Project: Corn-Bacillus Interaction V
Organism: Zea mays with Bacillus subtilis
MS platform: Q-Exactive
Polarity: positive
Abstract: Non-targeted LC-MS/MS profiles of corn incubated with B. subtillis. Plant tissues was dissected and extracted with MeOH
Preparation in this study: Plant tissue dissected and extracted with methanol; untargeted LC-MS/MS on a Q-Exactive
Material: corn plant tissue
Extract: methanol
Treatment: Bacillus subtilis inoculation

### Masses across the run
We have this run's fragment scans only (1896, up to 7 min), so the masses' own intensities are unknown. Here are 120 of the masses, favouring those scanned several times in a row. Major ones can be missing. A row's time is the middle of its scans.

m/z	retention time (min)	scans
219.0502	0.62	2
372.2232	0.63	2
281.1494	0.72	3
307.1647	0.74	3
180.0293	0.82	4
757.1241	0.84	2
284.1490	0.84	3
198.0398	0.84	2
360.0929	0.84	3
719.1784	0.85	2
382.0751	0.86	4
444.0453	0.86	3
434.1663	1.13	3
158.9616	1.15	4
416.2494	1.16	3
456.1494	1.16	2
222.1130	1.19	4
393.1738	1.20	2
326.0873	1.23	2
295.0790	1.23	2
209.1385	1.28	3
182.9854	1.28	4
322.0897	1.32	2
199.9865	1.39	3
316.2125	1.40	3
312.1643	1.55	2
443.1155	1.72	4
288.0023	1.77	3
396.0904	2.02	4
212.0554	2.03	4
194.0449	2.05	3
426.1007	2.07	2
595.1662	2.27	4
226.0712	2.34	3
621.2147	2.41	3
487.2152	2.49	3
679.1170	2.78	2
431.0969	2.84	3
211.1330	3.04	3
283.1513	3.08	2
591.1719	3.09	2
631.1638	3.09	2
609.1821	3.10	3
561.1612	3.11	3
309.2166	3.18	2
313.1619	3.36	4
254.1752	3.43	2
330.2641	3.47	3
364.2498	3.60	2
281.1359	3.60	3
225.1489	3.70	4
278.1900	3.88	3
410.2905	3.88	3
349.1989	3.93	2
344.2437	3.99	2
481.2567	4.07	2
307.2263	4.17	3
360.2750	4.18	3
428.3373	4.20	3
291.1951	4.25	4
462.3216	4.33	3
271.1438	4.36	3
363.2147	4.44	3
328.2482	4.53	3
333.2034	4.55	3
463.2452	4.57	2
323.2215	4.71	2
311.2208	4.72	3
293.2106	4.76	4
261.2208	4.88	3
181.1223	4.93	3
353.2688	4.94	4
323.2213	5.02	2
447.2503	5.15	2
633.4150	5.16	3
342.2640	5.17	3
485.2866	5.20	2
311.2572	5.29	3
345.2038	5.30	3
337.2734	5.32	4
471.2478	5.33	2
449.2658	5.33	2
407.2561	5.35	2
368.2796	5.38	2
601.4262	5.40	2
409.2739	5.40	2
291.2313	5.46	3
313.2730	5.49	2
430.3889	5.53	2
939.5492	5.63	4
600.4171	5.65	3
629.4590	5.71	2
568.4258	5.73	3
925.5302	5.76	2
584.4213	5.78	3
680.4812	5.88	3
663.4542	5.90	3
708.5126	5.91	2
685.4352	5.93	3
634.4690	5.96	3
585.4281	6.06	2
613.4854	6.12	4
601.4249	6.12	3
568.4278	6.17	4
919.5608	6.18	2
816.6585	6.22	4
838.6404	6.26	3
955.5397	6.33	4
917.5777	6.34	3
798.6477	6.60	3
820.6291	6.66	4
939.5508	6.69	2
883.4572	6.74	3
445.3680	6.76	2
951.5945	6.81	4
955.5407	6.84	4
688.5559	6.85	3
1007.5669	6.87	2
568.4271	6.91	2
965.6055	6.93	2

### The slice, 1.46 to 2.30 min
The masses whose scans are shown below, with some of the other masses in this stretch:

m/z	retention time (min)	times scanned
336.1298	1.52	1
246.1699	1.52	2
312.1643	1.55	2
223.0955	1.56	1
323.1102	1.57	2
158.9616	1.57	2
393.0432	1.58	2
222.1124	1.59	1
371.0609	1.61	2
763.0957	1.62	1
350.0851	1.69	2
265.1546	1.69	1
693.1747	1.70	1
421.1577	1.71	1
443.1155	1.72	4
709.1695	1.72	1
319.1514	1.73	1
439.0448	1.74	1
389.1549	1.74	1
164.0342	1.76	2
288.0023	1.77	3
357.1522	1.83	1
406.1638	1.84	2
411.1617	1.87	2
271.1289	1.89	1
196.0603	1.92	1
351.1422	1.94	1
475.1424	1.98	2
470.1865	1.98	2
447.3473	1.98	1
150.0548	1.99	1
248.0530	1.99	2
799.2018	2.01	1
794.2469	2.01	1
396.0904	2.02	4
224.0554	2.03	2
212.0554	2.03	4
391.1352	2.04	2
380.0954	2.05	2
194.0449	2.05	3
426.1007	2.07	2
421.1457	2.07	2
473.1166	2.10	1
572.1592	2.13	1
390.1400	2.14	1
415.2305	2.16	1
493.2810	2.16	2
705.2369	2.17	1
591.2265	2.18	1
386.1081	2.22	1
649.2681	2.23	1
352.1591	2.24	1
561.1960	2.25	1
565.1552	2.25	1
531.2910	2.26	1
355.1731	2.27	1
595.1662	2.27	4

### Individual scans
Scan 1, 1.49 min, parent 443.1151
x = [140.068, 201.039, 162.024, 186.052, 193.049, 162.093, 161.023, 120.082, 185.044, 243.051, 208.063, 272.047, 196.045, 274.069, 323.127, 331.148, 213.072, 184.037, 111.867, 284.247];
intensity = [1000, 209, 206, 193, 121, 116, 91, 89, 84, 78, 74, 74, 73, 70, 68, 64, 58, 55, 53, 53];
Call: Best ion formula, uncertain: C17H24NaO12+. This scan alone may not settle the call. Some main peaks are unassigned, so the spectrum may be mixed.

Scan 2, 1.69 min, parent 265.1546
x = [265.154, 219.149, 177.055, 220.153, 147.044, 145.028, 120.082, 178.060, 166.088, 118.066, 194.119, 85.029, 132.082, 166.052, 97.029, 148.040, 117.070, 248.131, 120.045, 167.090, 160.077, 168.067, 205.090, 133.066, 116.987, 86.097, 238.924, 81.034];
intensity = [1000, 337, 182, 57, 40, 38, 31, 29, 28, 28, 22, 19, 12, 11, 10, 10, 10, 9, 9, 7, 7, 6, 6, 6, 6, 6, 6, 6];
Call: Likely Feruloylputrescine, COc1cc(C=CC(=O)NCCCCN)ccc1O (C14H20N2O3, [M+H]+). Confidence 0.74. Likely class: Cinnamic acids and derivatives.
Structure candidates for C14H20N2O3 [M+H]+, most likely first:
Feruloylputrescine, COc1cc(C=CC(=O)NCCCCN)ccc1O, p=0.74
not listed, p=0.26
Annotated peaks:
85.029 C4H5O2+
118.066 C8H8N+
145.028 C9H5O2+
147.044 C9H7O2+ coumaroyl acylium
177.055 C10H9O3+ feruloyl acylium
219.149 C13H19N2O+
265.154 C14H21N2O3+ (precursor)

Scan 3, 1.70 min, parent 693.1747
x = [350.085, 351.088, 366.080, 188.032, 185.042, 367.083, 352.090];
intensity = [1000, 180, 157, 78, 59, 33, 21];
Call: No confident match or formula.

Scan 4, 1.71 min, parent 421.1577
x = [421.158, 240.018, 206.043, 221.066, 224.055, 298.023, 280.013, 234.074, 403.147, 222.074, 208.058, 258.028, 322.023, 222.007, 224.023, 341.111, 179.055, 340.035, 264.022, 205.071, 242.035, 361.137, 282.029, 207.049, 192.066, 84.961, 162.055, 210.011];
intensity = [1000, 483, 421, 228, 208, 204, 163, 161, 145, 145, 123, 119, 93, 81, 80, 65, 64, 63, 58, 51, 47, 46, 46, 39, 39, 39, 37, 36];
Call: Best ion formula, uncertain: C18H26N2NaO8+. This ion alone may not settle the call. Confidence 0.61.
Annotated peaks:
162.055 C9H8NO2+
179.055 C6H11O6+
192.066 C10H10NO3+
205.071 C8H13O6+
206.043 C8H9NNaO4+
207.049 C7H11O7+
208.058 C8H11NNaO4+
221.066 C8H13O7+
222.074 C9H13NNaO4+
224.055 C10H10NO5+
234.074 C10H13NNaO4+
361.137 C16H22N2NaO6+
403.147 C18H24N2NaO7+
421.158 C18H26N2NaO8+ (precursor)

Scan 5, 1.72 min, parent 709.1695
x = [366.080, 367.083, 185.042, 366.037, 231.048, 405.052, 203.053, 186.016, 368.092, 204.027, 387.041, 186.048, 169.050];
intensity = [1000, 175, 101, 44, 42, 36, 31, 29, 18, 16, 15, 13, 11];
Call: Best ion formula, uncertain: C28H34N2NaO18+. Confidence 0.80.
Annotated peaks:
185.042 C6H10NaO5+

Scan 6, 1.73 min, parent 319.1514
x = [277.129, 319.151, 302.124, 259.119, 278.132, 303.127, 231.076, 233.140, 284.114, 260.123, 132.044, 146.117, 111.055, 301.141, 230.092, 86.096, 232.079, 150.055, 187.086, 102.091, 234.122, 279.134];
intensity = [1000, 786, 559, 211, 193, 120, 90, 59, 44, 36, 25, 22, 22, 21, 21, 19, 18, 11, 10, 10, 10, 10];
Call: Best ion formula, uncertain: C14H19N6O3+. Confidence 0.77.
Annotated peaks:
231.076 C12H11N2O3+
233.140 C12H17N4O+
259.119 C13H15N4O2+
277.129 C13H17N4O3+
284.114 C14H14N5O2+
302.124 C14H16N5O3+
319.151 C14H19N6O3+ (precursor)

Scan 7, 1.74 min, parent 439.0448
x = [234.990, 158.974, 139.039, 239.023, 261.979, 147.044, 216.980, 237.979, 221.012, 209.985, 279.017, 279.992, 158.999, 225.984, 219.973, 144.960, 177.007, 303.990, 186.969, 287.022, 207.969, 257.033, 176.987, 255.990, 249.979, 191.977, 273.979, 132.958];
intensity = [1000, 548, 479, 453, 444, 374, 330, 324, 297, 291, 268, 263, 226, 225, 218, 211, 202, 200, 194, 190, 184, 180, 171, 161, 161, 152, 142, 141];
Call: Likely inorganic or metal-containing ion. Confidence 0.80.

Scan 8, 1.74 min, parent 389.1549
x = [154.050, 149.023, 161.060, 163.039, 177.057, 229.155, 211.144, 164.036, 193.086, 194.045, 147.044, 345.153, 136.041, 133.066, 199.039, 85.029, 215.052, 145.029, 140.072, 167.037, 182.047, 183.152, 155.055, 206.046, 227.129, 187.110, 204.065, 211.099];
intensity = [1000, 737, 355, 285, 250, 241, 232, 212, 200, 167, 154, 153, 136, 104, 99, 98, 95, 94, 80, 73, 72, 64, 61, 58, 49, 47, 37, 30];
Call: By mass alone: 85.029 C4H5O2+. Formula candidates: C16H25N2O9+, score 0.34.

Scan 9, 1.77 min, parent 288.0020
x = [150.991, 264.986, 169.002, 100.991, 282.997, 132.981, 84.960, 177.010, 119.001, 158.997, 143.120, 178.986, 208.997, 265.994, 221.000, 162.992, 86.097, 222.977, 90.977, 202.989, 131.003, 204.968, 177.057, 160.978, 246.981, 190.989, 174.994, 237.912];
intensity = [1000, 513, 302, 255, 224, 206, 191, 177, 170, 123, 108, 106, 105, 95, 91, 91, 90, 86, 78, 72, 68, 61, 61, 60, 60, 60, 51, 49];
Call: Reads as calcium adduct ion (CaC9H9N2O5Na+). Confidence 0.73.

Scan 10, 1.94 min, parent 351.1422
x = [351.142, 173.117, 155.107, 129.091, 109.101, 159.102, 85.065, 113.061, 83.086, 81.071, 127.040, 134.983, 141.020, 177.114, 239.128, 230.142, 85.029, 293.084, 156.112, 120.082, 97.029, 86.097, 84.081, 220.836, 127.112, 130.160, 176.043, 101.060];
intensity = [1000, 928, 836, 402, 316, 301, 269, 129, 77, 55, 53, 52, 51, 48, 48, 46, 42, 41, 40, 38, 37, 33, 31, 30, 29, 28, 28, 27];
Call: Best ion formula, uncertain: C16H24NaO7+. Confidence 0.64.
Annotated peaks:
81.071 C6H9+
83.086 C6H11+
85.029 C4H5O2+
85.065 C5H9O+
109.101 C8H13+
113.061 C6H9O2+
127.040 C6H7O3+
129.091 C7H13O2+
155.107 C9H15O2+
159.102 C8H15O3+
173.117 C9H17O3+
239.128 C13H19O4+
351.142 C16H24NaO7+ (precursor)

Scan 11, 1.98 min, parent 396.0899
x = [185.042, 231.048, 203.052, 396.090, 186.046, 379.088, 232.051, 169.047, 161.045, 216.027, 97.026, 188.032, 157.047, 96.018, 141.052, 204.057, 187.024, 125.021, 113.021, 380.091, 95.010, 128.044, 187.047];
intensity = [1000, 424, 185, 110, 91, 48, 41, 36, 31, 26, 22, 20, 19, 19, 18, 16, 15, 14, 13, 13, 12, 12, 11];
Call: Likely DIMBOA + O-Hex, COc1ccc2c(c1)OC(OC1OC(CO)C(O)C(O)C1O)C(=O)N2O or a close isomer (C15H19NO10, [M+Na]+). Confidence 0.86.
Annotated peaks:
185.042 C6H10NaO5+
203.052 C6H12NaO6+
231.048 C7H12NaO7+
396.090 C15H19NNaO10+ (precursor)

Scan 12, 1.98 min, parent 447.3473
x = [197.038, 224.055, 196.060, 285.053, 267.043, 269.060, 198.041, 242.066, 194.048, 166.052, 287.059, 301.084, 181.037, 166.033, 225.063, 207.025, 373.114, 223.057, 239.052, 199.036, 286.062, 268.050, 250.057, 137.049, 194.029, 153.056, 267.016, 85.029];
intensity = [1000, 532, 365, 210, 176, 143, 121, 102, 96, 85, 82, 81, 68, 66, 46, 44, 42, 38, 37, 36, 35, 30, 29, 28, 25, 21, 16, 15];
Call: Best ion formula, uncertain: C28H47O4+. This scan alone may not settle the call. Some main peaks are unassigned, so the spectrum may be mixed.

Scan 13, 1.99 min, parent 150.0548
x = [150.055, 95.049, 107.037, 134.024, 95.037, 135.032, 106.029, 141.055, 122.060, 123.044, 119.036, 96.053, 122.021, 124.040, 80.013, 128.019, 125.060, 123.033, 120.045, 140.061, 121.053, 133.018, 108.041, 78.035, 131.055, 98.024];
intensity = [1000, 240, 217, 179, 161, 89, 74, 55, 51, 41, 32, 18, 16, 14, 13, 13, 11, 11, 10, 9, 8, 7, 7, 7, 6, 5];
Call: Likely formula C8H7NO2 ([M+H]+, ion C8H8NO2+). Confidence 0.86.
Annotated peaks:
80.013 C4H2NO+
95.037 C5H5NO+•
95.049 C6H7O+
106.029 C6H4NO+
107.037 C6H5NO+•
119.036 C7H5NO+•
122.060 C7H8NO+
123.044 C7H7O2+
124.040 C6H6NO2+
134.024 C7H4NO2+
135.032 C7H5NO2+•
150.055 C8H8NO2+ (precursor)

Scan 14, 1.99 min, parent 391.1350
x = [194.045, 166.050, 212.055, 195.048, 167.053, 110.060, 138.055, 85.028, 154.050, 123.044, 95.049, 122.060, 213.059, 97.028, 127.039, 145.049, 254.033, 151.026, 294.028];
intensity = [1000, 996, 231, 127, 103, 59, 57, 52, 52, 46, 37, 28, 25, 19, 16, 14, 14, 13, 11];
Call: Appears at about the same time as scan 11, and together they fit one molecule, C15H19NO10, as [M+Na]+ there and [M+NH4]+ here. [M+NH4]+ of C15H19NO10: DIMBOA + O-Hex, COc1ccc2c(c1)OC(OC1OC(CO)C(O)C(O)C1O)C(=O)N2O, or an isomer much like it. Confidence 0.90.
Annotated peaks:
85.028 C4H5O2+
110.060 C6H8NO+
123.044 C7H7O2+
138.055 C7H8NO2+
154.050 C7H8NO3+
166.050 C8H8NO3+
194.045 C9H8NO4+
212.055 C9H10NO5+

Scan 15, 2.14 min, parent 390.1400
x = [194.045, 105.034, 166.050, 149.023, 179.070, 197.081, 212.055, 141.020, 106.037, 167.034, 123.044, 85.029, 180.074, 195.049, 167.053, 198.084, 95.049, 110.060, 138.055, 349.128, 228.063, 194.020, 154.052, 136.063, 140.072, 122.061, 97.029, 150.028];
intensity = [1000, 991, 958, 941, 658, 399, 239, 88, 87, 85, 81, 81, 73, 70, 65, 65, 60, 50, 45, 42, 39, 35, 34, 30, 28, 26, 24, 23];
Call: Ion formula C16H24NO10+; adduct and structure open. Confidence 1.00. Likely class: Organooxygen compounds.
Annotated peaks:
85.029 C4H5O2+
95.049 C6H7O+
105.034 C7H5O+
123.044 C7H7O2+
149.023 C8H5O3+
166.050 C8H8NO3+
167.034 C8H7O4+
179.070 C10H11O3+
194.045 C9H8NO4+
197.081 C10H13O4+
212.055 C9H10NO5+

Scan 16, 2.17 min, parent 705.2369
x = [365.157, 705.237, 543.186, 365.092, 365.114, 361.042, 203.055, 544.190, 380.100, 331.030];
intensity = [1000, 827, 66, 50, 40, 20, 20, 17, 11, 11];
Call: Likely formula C32H42O16 ([M+Na]+, ion C32H42NaO16+). Confidence 0.94.

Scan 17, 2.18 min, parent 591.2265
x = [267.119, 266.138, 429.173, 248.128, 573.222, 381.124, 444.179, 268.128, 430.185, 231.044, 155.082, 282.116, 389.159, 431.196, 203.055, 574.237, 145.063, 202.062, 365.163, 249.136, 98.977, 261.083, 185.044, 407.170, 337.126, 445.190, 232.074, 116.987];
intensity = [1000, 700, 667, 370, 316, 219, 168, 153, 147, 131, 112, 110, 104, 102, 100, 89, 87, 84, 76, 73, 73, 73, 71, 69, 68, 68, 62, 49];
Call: Precursor loses C6H10O5 to 429.173, C12H20O10 to 267.119.

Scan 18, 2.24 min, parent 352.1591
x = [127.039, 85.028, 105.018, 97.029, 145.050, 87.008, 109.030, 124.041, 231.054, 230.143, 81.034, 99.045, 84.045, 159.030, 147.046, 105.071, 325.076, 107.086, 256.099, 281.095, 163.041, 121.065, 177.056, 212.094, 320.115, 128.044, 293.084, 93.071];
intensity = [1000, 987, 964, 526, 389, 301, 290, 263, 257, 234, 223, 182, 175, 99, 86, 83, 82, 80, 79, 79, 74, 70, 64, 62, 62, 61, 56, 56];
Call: Likely formula C14H22O9 ([M+NH4]+, ion C14H26NO9+). Confidence 0.99.
Annotated peaks:
81.034 C5H5O+
85.028 C4H5O2+
87.008 C3H3O3+
93.071 C7H9+
97.029 C5H5O2+
99.045 C5H7O2+
105.018 C3H5O4+
105.071 C8H9+
107.086 C8H11+
109.030 C6H5O2+
121.065 C8H9O+
127.039 C6H7O3+
145.050 C6H9O4+
159.030 C6H7O5+

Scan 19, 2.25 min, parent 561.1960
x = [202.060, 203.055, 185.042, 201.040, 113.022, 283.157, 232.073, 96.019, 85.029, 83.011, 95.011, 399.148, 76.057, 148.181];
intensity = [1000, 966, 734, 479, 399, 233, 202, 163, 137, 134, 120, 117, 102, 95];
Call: [M+Na]+ of C26H34O12; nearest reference COc1ccc(C(OC2OC(CO)C(O)C(O)C2O)C(CO)Oc2ccc(C=CCO)cc2OC)cc1O, or a close isomer. Class: Organic oxygen compounds / Organooxygen compounds.
Annotated peaks:
113.022 C3H6NaO3+
185.042 C6H10NaO5+
201.040 C8H9O6+
202.060 C10H11NaO3+•
203.055 C8H11O6+

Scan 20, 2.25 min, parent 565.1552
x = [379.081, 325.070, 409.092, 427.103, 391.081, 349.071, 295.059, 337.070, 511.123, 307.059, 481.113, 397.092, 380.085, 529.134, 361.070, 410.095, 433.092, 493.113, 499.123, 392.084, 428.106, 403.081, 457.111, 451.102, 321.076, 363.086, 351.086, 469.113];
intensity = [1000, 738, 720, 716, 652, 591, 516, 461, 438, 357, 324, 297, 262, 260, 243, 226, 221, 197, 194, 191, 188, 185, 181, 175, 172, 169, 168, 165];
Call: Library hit: Isoschaftoside; C26H28O14; [M+H]+; O=c1cc(-c2ccc(O)cc2)oc2c(C3OC(CO)C(O)C(O)C3O)c(O)c(C3OCC(O)C(O)C3O)c(O)c12.
Annotated peaks:
295.059 C17H11O5+
307.059 C18H11O5+
321.076 C19H13O5+
325.070 C18H13O6+
337.070 C19H13O6+
351.086 C20H15O6+
397.092 C21H17O8+
403.081 C23H15O7+
427.103 C22H19O9+
433.092 C24H17O8+
451.102 C24H19O9+
457.111 C23H21O10+
469.113 C24H21O10+
481.113 C25H21O10+
493.113 C26H21O10+
499.123 C25H23O11+
511.123 C26H23O11+
529.134 C26H25O12+

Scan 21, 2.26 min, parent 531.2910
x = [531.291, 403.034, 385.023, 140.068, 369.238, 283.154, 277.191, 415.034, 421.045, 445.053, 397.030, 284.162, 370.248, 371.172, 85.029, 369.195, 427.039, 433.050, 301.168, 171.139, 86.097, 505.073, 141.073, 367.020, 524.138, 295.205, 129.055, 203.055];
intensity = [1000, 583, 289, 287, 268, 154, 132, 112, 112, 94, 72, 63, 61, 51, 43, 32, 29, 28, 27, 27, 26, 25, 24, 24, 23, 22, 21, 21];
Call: Precursor loses C6H10O5 to 369.238. By mass alone: 85.029 C4H5O2+.

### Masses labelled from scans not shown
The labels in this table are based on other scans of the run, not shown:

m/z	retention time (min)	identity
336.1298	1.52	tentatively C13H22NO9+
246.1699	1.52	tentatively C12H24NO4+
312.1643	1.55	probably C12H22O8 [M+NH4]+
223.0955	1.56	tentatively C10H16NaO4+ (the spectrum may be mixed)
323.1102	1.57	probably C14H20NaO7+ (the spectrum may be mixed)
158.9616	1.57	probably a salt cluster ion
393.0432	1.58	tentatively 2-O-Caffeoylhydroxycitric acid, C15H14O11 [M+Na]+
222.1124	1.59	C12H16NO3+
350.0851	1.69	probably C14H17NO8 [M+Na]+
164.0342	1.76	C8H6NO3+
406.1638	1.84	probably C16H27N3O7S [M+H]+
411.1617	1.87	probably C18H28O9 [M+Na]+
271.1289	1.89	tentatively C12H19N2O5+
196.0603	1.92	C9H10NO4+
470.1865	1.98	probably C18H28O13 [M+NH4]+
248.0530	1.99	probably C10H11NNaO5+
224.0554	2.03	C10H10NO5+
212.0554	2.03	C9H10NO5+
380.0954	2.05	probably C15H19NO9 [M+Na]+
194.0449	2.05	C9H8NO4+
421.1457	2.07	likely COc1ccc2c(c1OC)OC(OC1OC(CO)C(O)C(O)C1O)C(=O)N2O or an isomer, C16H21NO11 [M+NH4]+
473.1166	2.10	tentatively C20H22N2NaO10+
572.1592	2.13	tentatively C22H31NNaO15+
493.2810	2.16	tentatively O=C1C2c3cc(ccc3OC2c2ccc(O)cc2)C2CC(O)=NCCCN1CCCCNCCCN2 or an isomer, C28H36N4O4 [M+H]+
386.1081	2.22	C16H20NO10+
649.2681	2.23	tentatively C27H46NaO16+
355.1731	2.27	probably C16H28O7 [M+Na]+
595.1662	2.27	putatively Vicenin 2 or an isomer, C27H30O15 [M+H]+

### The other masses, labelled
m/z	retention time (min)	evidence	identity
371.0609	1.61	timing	probably [M+H]+ of the molecule that gives 393.0432 (tentatively 2-O-Caffeoylhydroxycitric acid)
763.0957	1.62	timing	probably [2M+Na]+ of the molecule that gives 393.0432 (tentatively 2-O-Caffeoylhydroxycitric acid)
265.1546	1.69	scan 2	likely Feruloylputrescine, C14H20N2O3 [M+H]+
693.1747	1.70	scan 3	not assigned
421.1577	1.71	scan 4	tentatively C18H26N2NaO8+
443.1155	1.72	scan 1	tentatively C17H24NaO12+ (the spectrum may be mixed)
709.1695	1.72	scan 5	tentatively C28H34N2NaO18+
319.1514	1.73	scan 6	tentatively C14H19N6O3+
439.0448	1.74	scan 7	probably an inorganic or metal-containing ion
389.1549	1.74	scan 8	not assigned
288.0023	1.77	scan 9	probably a calcium adduct ion
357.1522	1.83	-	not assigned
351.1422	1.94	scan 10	tentatively C16H24NaO7+
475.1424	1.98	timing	probably [M+Na]+ of the molecule that gives 470.1865 (C18H28O13)
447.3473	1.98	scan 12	tentatively C28H47O4+ (the spectrum may be mixed)
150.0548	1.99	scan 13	probably C8H7NO2 [M+H]+
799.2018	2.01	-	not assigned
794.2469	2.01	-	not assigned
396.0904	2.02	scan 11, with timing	probably [M+Na]+ of the molecule that gives 391.1352 (DIMBOA + O-Hex or an isomer)
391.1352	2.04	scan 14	DIMBOA + O-Hex or an isomer, C15H19NO10 [M+NH4]+
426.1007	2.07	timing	probably [M+Na]+ of the molecule that gives 421.1457 (C16H21NO11)
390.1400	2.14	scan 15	C16H24NO10+
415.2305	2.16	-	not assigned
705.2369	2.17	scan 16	probably C32H42O16 [M+Na]+
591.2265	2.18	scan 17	not assigned
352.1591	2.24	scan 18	probably C14H22O9 [M+NH4]+
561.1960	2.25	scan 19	tentatively COc1ccc(C(OC2OC(CO)C(O)C(O)C2O)C(CO)Oc2ccc(C=CCO)cc2OC)cc1O or an isomer, C26H34O12 [M+Na]+
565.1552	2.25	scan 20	putatively Isoschaftoside, C26H28O14 [M+H]+
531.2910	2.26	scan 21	not assigned

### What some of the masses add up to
- At 1.58 min, 3 masses probably come from one molecule, tentatively 2-O-Caffeoylhydroxycitric acid (C15H14O11): 393.0432 [M+Na]+, 371.0609 [M+H]+ and 763.0957 [2M+Na]+.
- At 1.98 min, 2 masses probably come from one molecule, C18H28O13: 470.1865 [M+NH4]+ and 475.1424 [M+Na]+.
- At 2.04 min, 2 masses probably come from one molecule, DIMBOA + O-Hex or an isomer (C15H19NO10): 391.1352 [M+NH4]+ and 396.0904 [M+Na]+.
- At 2.07 min, 2 masses probably come from one molecule, likely COc1ccc2c(c1OC)OC(OC1OC(CO)C(O)C(O)C1O)C(=O)N2O or an isomer (C16H21NO11): 421.1457 [M+NH4]+ and 426.1007 [M+Na]+.